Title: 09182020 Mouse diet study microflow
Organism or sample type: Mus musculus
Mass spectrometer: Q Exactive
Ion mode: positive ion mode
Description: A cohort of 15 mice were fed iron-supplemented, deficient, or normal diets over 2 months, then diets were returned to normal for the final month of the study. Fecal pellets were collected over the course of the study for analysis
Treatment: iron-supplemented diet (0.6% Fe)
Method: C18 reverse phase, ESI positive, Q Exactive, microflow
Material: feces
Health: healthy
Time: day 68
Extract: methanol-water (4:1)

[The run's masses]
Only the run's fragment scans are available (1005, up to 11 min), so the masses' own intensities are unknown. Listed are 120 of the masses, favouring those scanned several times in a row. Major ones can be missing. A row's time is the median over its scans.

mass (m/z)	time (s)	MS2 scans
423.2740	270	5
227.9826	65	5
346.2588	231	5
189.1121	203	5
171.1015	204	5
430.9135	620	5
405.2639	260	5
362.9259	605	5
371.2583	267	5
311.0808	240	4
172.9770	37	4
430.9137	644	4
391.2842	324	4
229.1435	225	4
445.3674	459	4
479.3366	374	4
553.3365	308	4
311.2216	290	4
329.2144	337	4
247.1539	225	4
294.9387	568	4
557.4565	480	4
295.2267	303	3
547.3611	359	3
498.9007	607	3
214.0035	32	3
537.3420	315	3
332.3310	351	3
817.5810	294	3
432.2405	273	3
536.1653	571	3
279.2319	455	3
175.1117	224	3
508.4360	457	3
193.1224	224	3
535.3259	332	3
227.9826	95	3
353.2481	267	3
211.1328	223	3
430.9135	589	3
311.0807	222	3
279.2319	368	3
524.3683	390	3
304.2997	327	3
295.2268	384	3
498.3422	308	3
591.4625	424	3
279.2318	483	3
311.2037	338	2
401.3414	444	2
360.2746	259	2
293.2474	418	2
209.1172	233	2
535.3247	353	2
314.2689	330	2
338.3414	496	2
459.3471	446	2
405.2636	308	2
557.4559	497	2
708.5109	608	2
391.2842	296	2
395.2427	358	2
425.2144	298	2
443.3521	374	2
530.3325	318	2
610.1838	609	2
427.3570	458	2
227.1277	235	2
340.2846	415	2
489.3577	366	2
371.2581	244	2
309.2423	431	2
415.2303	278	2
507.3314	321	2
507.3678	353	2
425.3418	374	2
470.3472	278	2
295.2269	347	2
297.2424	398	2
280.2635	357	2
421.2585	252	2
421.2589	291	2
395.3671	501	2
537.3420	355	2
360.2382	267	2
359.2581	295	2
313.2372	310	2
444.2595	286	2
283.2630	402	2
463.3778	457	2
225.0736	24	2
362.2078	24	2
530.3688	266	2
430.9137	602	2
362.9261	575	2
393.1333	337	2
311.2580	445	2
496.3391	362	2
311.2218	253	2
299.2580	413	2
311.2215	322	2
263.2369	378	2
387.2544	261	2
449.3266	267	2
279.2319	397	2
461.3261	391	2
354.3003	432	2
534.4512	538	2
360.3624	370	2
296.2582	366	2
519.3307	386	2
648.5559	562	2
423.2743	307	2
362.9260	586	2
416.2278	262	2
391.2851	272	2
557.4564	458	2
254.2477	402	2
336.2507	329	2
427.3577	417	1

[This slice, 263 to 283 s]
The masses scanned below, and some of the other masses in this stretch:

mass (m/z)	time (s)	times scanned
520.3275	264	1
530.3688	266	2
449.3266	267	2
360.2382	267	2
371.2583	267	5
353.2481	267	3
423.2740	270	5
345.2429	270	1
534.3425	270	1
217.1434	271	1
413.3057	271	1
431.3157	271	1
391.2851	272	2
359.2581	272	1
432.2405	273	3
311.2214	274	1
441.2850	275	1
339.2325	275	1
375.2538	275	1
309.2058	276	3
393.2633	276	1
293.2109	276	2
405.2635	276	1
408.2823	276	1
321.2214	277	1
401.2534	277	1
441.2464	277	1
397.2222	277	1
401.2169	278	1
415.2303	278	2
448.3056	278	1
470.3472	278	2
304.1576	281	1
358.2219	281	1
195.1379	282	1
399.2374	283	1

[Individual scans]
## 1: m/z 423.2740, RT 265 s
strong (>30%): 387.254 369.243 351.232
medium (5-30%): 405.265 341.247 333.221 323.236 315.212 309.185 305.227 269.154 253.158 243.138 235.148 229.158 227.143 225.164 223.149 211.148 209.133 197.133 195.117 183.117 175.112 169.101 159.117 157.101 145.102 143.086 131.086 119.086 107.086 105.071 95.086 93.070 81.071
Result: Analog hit: a known compound | CCC(CO)OC(=O)CCC(C)C1CCC2C3C(=O)CC4CC(O)CCC4(C)C3CC(=O)C12C | [M+H]+ | delta -54.0470 | -C4H6. Likely C24H38O6, observed as [M+H]+. The formula is firmer than the structure.
Peaks: 405.265 C24H37O5+ loss of H2O; 387.254 C24H35O4+ loss of 2 H2O; 369.243 C24H33O3+ loss of 3 H2O; 351.232 C24H31O2+; 341.247 C23H33O2+; 333.221 C24H29O+; 309.185 C21H25O2+; 305.227 C23H29+; 229.158 C16H21O+ loss of C8H18O5; 223.149 C17H19+; 211.148 C16H19+; 209.133 C16H17+; 197.133 C15H17+; 195.117 C15H15+; 183.117 C14H15+; 175.112 C12H15O+; 169.101 C13H13+; 159.117 C12H15+; 157.101 C12H13+; 143.086 C11H11+; 131.086 C10H11+; 119.086 C9H11+; 107.086 C8H11+; 105.071 C8H9+; 95.086 C7H11+; 93.070 C7H9+

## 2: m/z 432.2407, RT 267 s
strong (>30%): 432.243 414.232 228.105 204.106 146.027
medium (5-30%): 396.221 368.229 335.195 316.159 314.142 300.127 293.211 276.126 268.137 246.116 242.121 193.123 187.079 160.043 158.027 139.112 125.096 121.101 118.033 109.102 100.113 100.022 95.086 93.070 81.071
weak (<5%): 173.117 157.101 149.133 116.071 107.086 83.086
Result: Ion C21H38NO6S+, likely [M+H]+ of C21H37NO6S; structure open.
Peaks: 432.243 precursor; 414.232 C21H36NO5S+ loss of H2O; 396.221 C21H34NO4S+ loss of 2 H2O; 316.159 C15H26NO4S+ loss of C6H12O2; 314.142 C15H24NO4S+ loss of C6H14O2; 300.127 C14H22NO4S+ loss of C7H16O2; 268.137 C14H22NO2S+ loss of C7H16O4; 246.116 C11H20NO3S+ loss of C10H18O3; 242.121 C12H20NO2S+ loss of C9H18O4; 228.105 C11H18NO2S+; 204.106 C9H18NO2S+; 193.123 C12H17O2+; 187.079 C9H15O2S+; 173.117 C9H17O3+; 160.043 C6H10NO2S+; 158.027 C6H8NO2S+; 146.027 C5H8NO2S+; 139.112 C9H15O+; 125.096 C8H13O+; 118.033 C4H8NOS+; 109.102 C8H13+; 107.086 C8H11+; 100.113 C6H14N+; 100.022 C4H6NS+; 95.086 C7H11+; 93.070 C7H9+; 81.071 C6H9+

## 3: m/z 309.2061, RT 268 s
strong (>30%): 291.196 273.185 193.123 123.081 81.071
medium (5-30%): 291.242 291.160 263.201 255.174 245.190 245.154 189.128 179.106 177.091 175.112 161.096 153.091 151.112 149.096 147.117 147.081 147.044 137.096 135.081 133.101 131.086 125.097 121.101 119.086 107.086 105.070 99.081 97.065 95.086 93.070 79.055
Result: Ion formula C18H29O4+; adduct and structure open.
Peaks: 291.196 C18H27O3+ loss of H2O; 263.201 C17H27O2+ loss of CH2O2; 255.174 C18H23O+ loss of 3 H2O; 245.190 C17H25O+ loss of CH2O2 + H2O; 245.154 C16H21O2+; 193.123 C12H17O2+ loss of C6H12O2; 189.128 C13H17O+ loss of C5H12O3; 179.106 C11H15O2+ loss of C7H14O2; 177.091 C11H13O2+ loss of C7H16O2; 175.112 C12H15O+ loss of C6H14O3; 161.096 C11H13O+ loss of C7H16O3; 153.091 C9H13O2+ loss of C9H16O2; 151.112 C10H15O+ loss of C8H14O3; 149.096 C10H13O+ loss of C8H16O3; 147.081 C10H11O+ loss of C8H18O3; 147.044 C9H7O2+; 137.096 C9H13O+ loss of C9H16O3; 135.081 C9H11O+ loss of C9H18O3; 131.086 C10H11+ loss of C8H18O4; 125.097 C8H13O+ loss of C10H16O3; 123.081 C8H11O+ loss of C10H18O3; 119.086 C9H11+ loss of C9H18O4; 107.086 C8H11+; 105.070 C8H9+; 99.081 C6H11O+; 97.065 C6H9O+; 95.086 C7H11+; 93.070 C7H9+; 81.071 C6H9+; 79.055 C6H7+

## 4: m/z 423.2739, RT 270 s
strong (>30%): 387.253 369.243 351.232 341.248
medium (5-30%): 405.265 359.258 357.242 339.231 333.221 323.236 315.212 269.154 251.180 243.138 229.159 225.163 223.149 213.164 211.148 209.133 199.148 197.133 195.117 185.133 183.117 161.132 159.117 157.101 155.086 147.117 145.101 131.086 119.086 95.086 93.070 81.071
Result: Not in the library, but it fragments like 3a-7,12-diketo-cholanic-acid (CC(CCC(=O)O)C1CCC2C3C(=O)CC4CC(O)CCC4(C)C3CC(=O)C12C) offset by +18.0106 = +H2O. That gives C24H39O6+. Most simply water added: a hydrated form, or a less dehydrated ion of the same compound, position undetermined. The formula is firmer than the structure.
Peaks: 405.265 C24H37O5+ loss of H2O; 387.253 C24H35O4+ loss of 2 H2O; 369.243 C24H33O3+ loss of 3 H2O; 359.258 C23H35O3+ loss of CH2O2 + H2O; 351.232 C24H31O2+; 341.248 C23H33O2+; 333.221 C24H29O+; 229.159 C16H21O+ loss of C8H18O5; 223.149 C17H19+; 211.148 C16H19+; 209.133 C16H17+; 199.148 C15H19+; 197.133 C15H17+; 195.117 C15H15+; 185.133 C14H17+; 183.117 C14H15+; 161.132 C12H17+; 159.117 C12H15+; 157.101 C12H13+; 155.086 C12H11+; 131.086 C10H11+; 119.086 C9H11+; 95.086 C7H11+; 93.070 C7H9+

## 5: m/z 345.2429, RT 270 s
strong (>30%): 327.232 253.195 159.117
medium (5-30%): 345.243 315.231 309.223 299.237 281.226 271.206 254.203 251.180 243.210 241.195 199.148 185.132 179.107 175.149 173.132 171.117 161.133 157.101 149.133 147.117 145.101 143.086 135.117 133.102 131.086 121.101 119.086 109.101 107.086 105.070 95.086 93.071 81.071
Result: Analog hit: a known compound | CC1(C(=O)O)CCCC2(C)C1CCC13CC(CCC21)C1(CO)OC31 | [M+H-H2O]+ | delta +28.0313 | +C2H4. That gives C22H33O3+. The link is tentative.
Peaks: 345.243 precursor; 327.232 C22H31O2+ loss of H2O; 309.223 C22H29O+ loss of 2 H2O; 299.237 C21H31O+ loss of CH2O2; 281.226 C21H29+ loss of CH2O2 + H2O; 271.206 C19H27O+ loss of C3H6O2; 253.195 C19H25+ loss of C3H8O3; 241.195 C18H25+ loss of C4H8O3; 199.148 C15H19+ loss of C7H14O3; 185.132 C14H17+ loss of C8H16O3; 179.107 C11H15O2+ loss of C11H18O; 175.149 C13H19+ loss of C9H14O3; 173.132 C13H17+ loss of C9H16O3; 171.117 C13H15+ loss of C9H18O3; 161.133 C12H17+ loss of C10H16O3; 159.117 C12H15+ loss of C10H18O3; 157.101 C12H13+ loss of C10H20O3; 149.133 C11H17+ loss of C11H16O3; 143.086 C11H11+; 131.086 C10H11+; 119.086 C9H11+; 109.101 C8H13+; 107.086 C8H11+; 105.070 C8H9+; 95.086 C7H11+; 93.071 C7H9+; 81.071 C6H9+

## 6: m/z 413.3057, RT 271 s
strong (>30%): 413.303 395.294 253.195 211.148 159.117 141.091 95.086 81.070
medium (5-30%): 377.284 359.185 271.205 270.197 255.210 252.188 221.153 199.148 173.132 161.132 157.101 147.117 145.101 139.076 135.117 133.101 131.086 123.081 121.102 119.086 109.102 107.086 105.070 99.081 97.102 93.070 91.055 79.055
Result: Fragments with one fitting formula: 173.132 C13H17+, 159.117 C12H15+, 157.101 C12H13+, 141.091 C8H13O2+, 131.086 C10H11+, 123.081 C8H11O+, 119.086 C9H11+, 109.102 C8H13+, 107.086 C8H11+, 105.070 C8H9+, 99.081 C6H11O+, 97.102 C7H13+, 95.086 C7H11+, 93.070 C7H9+, 91.055 C7H7+, 81.070 C6H9+, 79.055 C6H7+.

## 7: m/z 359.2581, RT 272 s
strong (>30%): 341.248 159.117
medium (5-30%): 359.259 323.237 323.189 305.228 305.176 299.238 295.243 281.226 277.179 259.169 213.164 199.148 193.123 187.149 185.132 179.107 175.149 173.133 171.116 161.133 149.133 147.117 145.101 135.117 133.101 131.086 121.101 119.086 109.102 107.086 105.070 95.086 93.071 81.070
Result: Ion formula C23H35O3+; adduct and structure open. Class: Steroids and steroid derivatives.
Peaks: 359.259 precursor; 341.248 C23H33O2+ loss of H2O; 323.237 C23H31O+ loss of 2 H2O; 305.228 C23H29+ loss of 3 H2O; 299.238 C21H31O+ loss of C2H4O2; 295.243 C22H31+ loss of CH2O2 + H2O; 281.226 C21H29+ loss of C2H6O3; 259.169 C17H23O2+ loss of C6H12O; 213.164 C16H21+ loss of C7H14O3; 199.148 C15H19+ loss of C8H16O3; 193.123 C12H17O2+ loss of C11H18O; 187.149 C14H19+ loss of C9H16O3; 185.132 C14H17+ loss of C9H18O3; 179.107 C11H15O2+ loss of C12H20O; 175.149 C13H19+ loss of C10H16O3; 173.133 C13H17+ loss of C10H18O3; 171.116 C13H15+ loss of C10H20O3; 161.133 C12H17+ loss of C11H18O3; 159.117 C12H15+; 149.133 C11H17+; 131.086 C10H11+; 119.086 C9H11+; 109.102 C8H13+; 107.086 C8H11+; 105.070 C8H9+; 95.086 C7H11+; 93.071 C7H9+; 81.070 C6H9+

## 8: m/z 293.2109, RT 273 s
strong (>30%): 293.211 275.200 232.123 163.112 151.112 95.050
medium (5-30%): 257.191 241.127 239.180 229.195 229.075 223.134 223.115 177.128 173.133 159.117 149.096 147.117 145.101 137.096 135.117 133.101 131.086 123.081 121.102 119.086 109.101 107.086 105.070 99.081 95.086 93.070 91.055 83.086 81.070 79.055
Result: Ion formula C18H29O3+; adduct and structure open.
Peaks: 293.211 precursor; 275.200 C18H27O2+ loss of H2O; 257.191 C18H25O+ loss of 2 H2O; 239.180 C18H23+ loss of 3 H2O; 229.195 C17H25+ loss of CH2O2 + H2O; 223.134 C13H19O3+ loss of C5H10; 177.128 C12H17O+ loss of C6H12O2; 173.133 C13H17+ loss of C5H12O3; 163.112 C11H15O+ loss of C7H14O2; 159.117 C12H15+ loss of C6H14O3; 151.112 C10H15O+ loss of C8H14O2; 149.096 C10H13O+ loss of C8H16O2; 137.096 C9H13O+ loss of C9H16O2; 131.086 C10H11+ loss of C8H18O3; 123.081 C8H11O+ loss of C10H18O2; 119.086 C9H11+ loss of C9H18O3; 109.101 C8H13+ loss of C10H16O3; 107.086 C8H11+ loss of C10H18O3; 105.070 C8H9+ loss of C10H20O3; 99.081 C6H11O+ loss of C12H18O2; 95.086 C7H11+ loss of C11H18O3; 95.050 C6H7O+ loss of C12H22O2; 93.070 C7H9+; 91.055 C7H7+; 83.086 C6H11+; 81.070 C6H9+; 79.055 C6H7+

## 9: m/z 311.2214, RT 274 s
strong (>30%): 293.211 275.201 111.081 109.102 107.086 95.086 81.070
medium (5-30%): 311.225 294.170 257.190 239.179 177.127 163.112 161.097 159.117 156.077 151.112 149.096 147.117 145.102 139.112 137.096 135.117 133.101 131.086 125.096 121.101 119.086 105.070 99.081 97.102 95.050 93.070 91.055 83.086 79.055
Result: Ion formula C18H31O4+; adduct and structure open.
Peaks: 311.225 precursor; 293.211 C18H29O3+ loss of H2O; 275.201 C18H27O2+ loss of 2 H2O; 257.190 C18H25O+ loss of 3 H2O; 177.127 C12H17O+ loss of C6H14O3; 163.112 C11H15O+ loss of C7H16O3; 161.097 C11H13O+; 159.117 C12H15+; 151.112 C10H15O+ loss of C8H16O3; 149.096 C10H13O+ loss of C8H18O3; 139.112 C9H15O+ loss of C9H16O3; 137.096 C9H13O+ loss of C9H18O3; 131.086 C10H11+; 125.096 C8H13O+ loss of C10H18O3; 119.086 C9H11+ loss of C9H20O4; 111.081 C7H11O+; 109.102 C8H13+; 107.086 C8H11+; 105.070 C8H9+; 99.081 C6H11O+; 97.102 C7H13+; 95.086 C7H11+; 95.050 C6H7O+; 93.070 C7H9+; 91.055 C7H7+; 83.086 C6H11+; 81.070 C6H9+; 79.055 C6H7+

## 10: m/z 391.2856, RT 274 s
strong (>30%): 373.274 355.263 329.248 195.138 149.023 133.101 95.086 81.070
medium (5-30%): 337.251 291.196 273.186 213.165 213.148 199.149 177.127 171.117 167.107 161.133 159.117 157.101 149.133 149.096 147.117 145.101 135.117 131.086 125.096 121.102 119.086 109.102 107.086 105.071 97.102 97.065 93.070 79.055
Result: Ion formula C24H39O4+; adduct and structure open. Class: Steroids and steroid derivatives. A better scan would help confirm this.
Peaks: 373.274 C24H37O3+ loss of H2O; 355.263 C24H35O2+ loss of 2 H2O; 329.248 C22H33O2+ loss of C2H6O2; 291.196 C18H27O3+ loss of C6H12O; 273.186 C18H25O2+ loss of C6H14O2; 199.149 C15H19+ loss of C9H20O4; 195.138 C12H19O2+ loss of C12H20O2; 177.127 C12H17O+; 171.117 C13H15+; 167.107 C10H15O2+; 161.133 C12H17+; 159.117 C12H15+; 157.101 C12H13+; 149.133 C11H17+; 149.096 C10H13O+; 149.023 C8H5O3+; 131.086 C10H11+; 125.096 C8H13O+; 119.086 C9H11+; 109.102 C8H13+; 107.086 C8H11+; 105.071 C8H9+; 97.102 C7H13+; 97.065 C6H9O+; 95.086 C7H11+; 93.070 C7H9+; 81.070 C6H9+; 79.055 C6H7+

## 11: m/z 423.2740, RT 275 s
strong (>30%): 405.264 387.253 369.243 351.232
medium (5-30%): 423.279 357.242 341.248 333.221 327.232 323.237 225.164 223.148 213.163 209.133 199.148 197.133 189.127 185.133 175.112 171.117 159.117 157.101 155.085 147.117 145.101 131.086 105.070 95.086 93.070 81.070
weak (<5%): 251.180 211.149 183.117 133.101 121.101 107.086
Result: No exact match. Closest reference: 3a-7,12-diketo-cholanic-acid, CC(CCC(=O)O)C1CCC2C3C(=O)CC4CC(O)CCC4(C)C3CC(=O)C12C ([M+H]+ 405.2636), shifted by +18.0106 (+H2O). Ion formula C24H39O6+. Likely change: water added: a hydrated form, or a less dehydrated ion of the same compound. The formula is firmer than the structure.
Peaks: 423.279 precursor; 405.264 C24H37O5+ loss of H2O; 387.253 C24H35O4+ loss of 2 H2O; 369.243 C24H33O3+ loss of 3 H2O; 351.232 C24H31O2+; 341.248 C23H33O2+; 333.221 C24H29O+; 323.237 C23H31O+; 223.148 C17H19+; 211.149 C16H19+; 209.133 C16H17+; 199.148 C15H19+; 197.133 C15H17+; 189.127 C13H17O+; 185.133 C14H17+; 183.117 C14H15+; 175.112 C12H15O+; 171.117 C13H15+; 159.117 C12H15+; 157.101 C12H13+; 155.085 C12H11+; 131.086 C10H11+; 107.086 C8H11+; 105.070 C8H9+; 95.086 C7H11+; 93.070 C7H9+

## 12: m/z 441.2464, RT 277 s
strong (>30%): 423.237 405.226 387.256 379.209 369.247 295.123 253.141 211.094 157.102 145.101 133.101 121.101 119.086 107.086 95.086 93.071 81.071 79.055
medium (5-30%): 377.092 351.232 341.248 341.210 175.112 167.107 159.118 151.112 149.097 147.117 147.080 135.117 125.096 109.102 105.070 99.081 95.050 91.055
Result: Neutral losses: H2O to 423.237, 2 H2O to 405.226. Fragments with one fitting formula: 167.107 C10H15O2+, 159.118 C12H15+, 157.102 C12H13+, 151.112 C10H15O+, 149.097 C10H13O+, 125.096 C8H13O+, 119.086 C9H11+, 109.102 C8H13+, 107.086 C8H11+, 105.070 C8H9+, 99.081 C6H11O+, 95.086 C7H11+, 95.050 C6H7O+, 93.071 C7H9+, 91.055 C7H7+, 81.071 C6H9+, 79.055 C6H7+. Commonly read as 91.055 (benzyl or tropylium), though other structures fit.

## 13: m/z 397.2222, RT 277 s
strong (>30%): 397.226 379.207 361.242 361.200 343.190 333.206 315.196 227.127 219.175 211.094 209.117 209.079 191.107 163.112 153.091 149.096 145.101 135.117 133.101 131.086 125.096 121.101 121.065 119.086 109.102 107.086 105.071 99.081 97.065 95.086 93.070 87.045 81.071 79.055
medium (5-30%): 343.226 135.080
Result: Best ion formula, uncertain: C21H33O7+.
Peaks: 397.226 precursor; 333.206 C20H29O4+ loss of CH2O2 + H2O; 315.196 C20H27O3+; 219.175 C15H23O+ loss of C6H10O6; 209.117 C12H17O3+ loss of C9H16O4; 191.107 C12H15O2+; 163.112 C11H15O+; 153.091 C9H13O2+; 149.096 C10H13O+; 135.080 C9H11O+; 131.086 C10H11+; 125.096 C8H13O+; 121.065 C8H9O+; 119.086 C9H11+; 109.102 C8H13+; 107.086 C8H11+; 105.071 C8H9+; 99.081 C6H11O+; 97.065 C6H9O+; 95.086 C7H11+; 93.070 C7H9+; 87.045 C4H7O2+; 81.071 C6H9+; 79.055 C6H7+

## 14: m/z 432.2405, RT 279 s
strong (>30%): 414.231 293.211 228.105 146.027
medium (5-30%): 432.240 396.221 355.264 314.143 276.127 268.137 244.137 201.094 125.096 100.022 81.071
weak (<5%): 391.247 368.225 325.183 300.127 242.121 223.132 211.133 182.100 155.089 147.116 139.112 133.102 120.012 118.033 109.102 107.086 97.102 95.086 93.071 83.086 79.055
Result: Ion C21H38NO6S+, likely [M+H]+ of C21H37NO6S; structure open.
Peaks: 432.240 precursor; 414.231 C21H36NO5S+ loss of H2O; 396.221 C21H34NO4S+ loss of 2 H2O; 314.143 C15H24NO4S+ loss of C6H14O2; 300.127 C14H22NO4S+ loss of C7H16O2; 293.211 C18H29O3+ loss of C3H9NO3S; 276.127 C12H22NO4S+ loss of C9H16O2; 268.137 C14H22NO2S+ loss of C7H16O4; 244.137 C12H22NO2S+ loss of C9H16O4; 228.105 C11H18NO2S+; 201.094 C10H17O2S+; 146.027 C5H8NO2S+; 125.096 C8H13O+; 107.086 C8H11+; 100.022 C4H6NS+; 95.086 C7H11+; 81.071 C6H9+
Candidates for C21H37NO6S [M+H]+, with the chance of each: 0.13 CCCCCC(O)C(C=CC(=O)CCCCCCCC(=O)O)SCC(N)C(=O)O (in silico); 0.07 CCCCCC1OC1C(CC(=O)CCCCCCCC(=O)O)SCC(N)C(=O)O (in silico); 0.80 something else

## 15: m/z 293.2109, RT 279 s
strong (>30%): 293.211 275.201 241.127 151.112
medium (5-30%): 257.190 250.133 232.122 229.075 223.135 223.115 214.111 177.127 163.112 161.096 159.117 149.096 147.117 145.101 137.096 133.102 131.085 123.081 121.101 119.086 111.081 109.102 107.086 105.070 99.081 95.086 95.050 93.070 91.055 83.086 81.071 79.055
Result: Ion formula C18H29O3+; adduct and structure open.
Peaks: 293.211 precursor; 275.201 C18H27O2+ loss of H2O; 257.190 C18H25O+ loss of 2 H2O; 177.127 C12H17O+ loss of C6H12O2; 163.112 C11H15O+ loss of C7H14O2; 161.096 C11H13O+ loss of C7H16O2; 159.117 C12H15+ loss of C6H14O3; 151.112 C10H15O+ loss of C8H14O2; 149.096 C10H13O+ loss of C8H16O2; 137.096 C9H13O+ loss of C9H16O2; 131.085 C10H11+ loss of C8H18O3; 123.081 C8H11O+ loss of C10H18O2; 119.086 C9H11+ loss of C9H18O3; 111.081 C7H11O+ loss of C11H18O2; 109.102 C8H13+ loss of C10H16O3; 107.086 C8H11+ loss of C10H18O3; 105.070 C8H9+ loss of C10H20O3; 99.081 C6H11O+ loss of C12H18O2; 95.086 C7H11+ loss of C11H18O3; 95.050 C6H7O+ loss of C12H22O2; 93.070 C7H9+; 91.055 C7H7+; 83.086 C6H11+; 81.071 C6H9+; 79.055 C6H7+

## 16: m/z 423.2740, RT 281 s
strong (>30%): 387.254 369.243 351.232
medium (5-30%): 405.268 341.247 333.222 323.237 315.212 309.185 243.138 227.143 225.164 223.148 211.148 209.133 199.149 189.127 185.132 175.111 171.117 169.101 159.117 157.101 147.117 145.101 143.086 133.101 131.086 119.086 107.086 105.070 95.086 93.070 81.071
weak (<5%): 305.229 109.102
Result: Level 3: related to the [M+H]+ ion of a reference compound, CC(CCC(=O)O)C1CCC2C3C(=O)C(O)C4CC(O)CCC4(C)C3CCC12C, with +O (+15.9949 Da). Formula C24H38O6, [M+H]+. Probably an extra oxygen (hydroxylated or oxidized form); the site is not known. The link is tentative.
Peaks: 387.254 C24H35O4+ loss of 2 H2O; 369.243 C24H33O3+ loss of 3 H2O; 351.232 C24H31O2+; 341.247 C23H33O2+; 333.222 C24H29O+; 323.237 C23H31O+; 227.143 C16H19O+; 225.164 C17H21+; 211.148 C16H19+; 199.149 C15H19+; 189.127 C13H17O+; 185.132 C14H17+; 175.111 C12H15O+; 171.117 C13H15+; 169.101 C13H13+; 159.117 C12H15+; 157.101 C12H13+; 143.086 C11H11+; 131.086 C10H11+; 119.086 C9H11+; 109.102 C8H13+; 107.086 C8H11+; 105.070 C8H9+; 95.086 C7H11+; 93.070 C7H9+; 81.071 C6H9+

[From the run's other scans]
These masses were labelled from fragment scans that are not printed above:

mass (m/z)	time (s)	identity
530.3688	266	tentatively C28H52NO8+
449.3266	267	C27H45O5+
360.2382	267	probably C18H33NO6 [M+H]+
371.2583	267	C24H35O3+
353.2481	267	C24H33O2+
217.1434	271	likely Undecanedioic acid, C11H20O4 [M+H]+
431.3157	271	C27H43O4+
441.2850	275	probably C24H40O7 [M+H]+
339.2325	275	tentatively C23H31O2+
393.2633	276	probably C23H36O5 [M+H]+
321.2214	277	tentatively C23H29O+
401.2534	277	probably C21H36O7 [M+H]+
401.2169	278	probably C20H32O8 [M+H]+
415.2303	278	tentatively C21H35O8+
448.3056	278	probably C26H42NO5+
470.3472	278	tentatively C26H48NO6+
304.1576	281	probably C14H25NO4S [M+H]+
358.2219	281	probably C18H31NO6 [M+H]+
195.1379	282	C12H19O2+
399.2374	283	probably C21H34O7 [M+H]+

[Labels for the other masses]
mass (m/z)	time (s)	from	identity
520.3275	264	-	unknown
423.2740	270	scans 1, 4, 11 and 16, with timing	probably [M+H-H2O]+ of the molecule that gives 441.2850 (C24H40O7)
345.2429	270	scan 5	C22H33O3+
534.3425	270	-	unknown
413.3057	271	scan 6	unknown
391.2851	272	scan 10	probably C24H39O4+
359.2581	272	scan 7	C23H35O3+
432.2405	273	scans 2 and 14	probably C21H37NO6S [M+H]+
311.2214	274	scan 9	C18H31O4+
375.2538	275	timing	probably [M+H-H2O]+ of the molecule that gives 393.2633 (C23H36O5)
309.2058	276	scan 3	C18H29O4+
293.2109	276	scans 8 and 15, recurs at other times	C18H29O3+ (perhaps background, or a peak's tail)
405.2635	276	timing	probably [M+H-2H2O]+ of the molecule that gives 441.2850 (C24H40O7)
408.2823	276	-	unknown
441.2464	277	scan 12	unknown
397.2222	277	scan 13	tentatively C21H33O7+

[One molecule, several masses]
- At 275 s, 3 masses probably come from one molecule, C24H40O7: 441.2850 [M+H]+, 423.2740 [M+H-H2O]+ and 405.2635 [M+H-2H2O]+.
- At 276 s, 2 masses probably come from one molecule, C23H36O5: 393.2633 [M+H]+ and 375.2538 [M+H-H2O]+.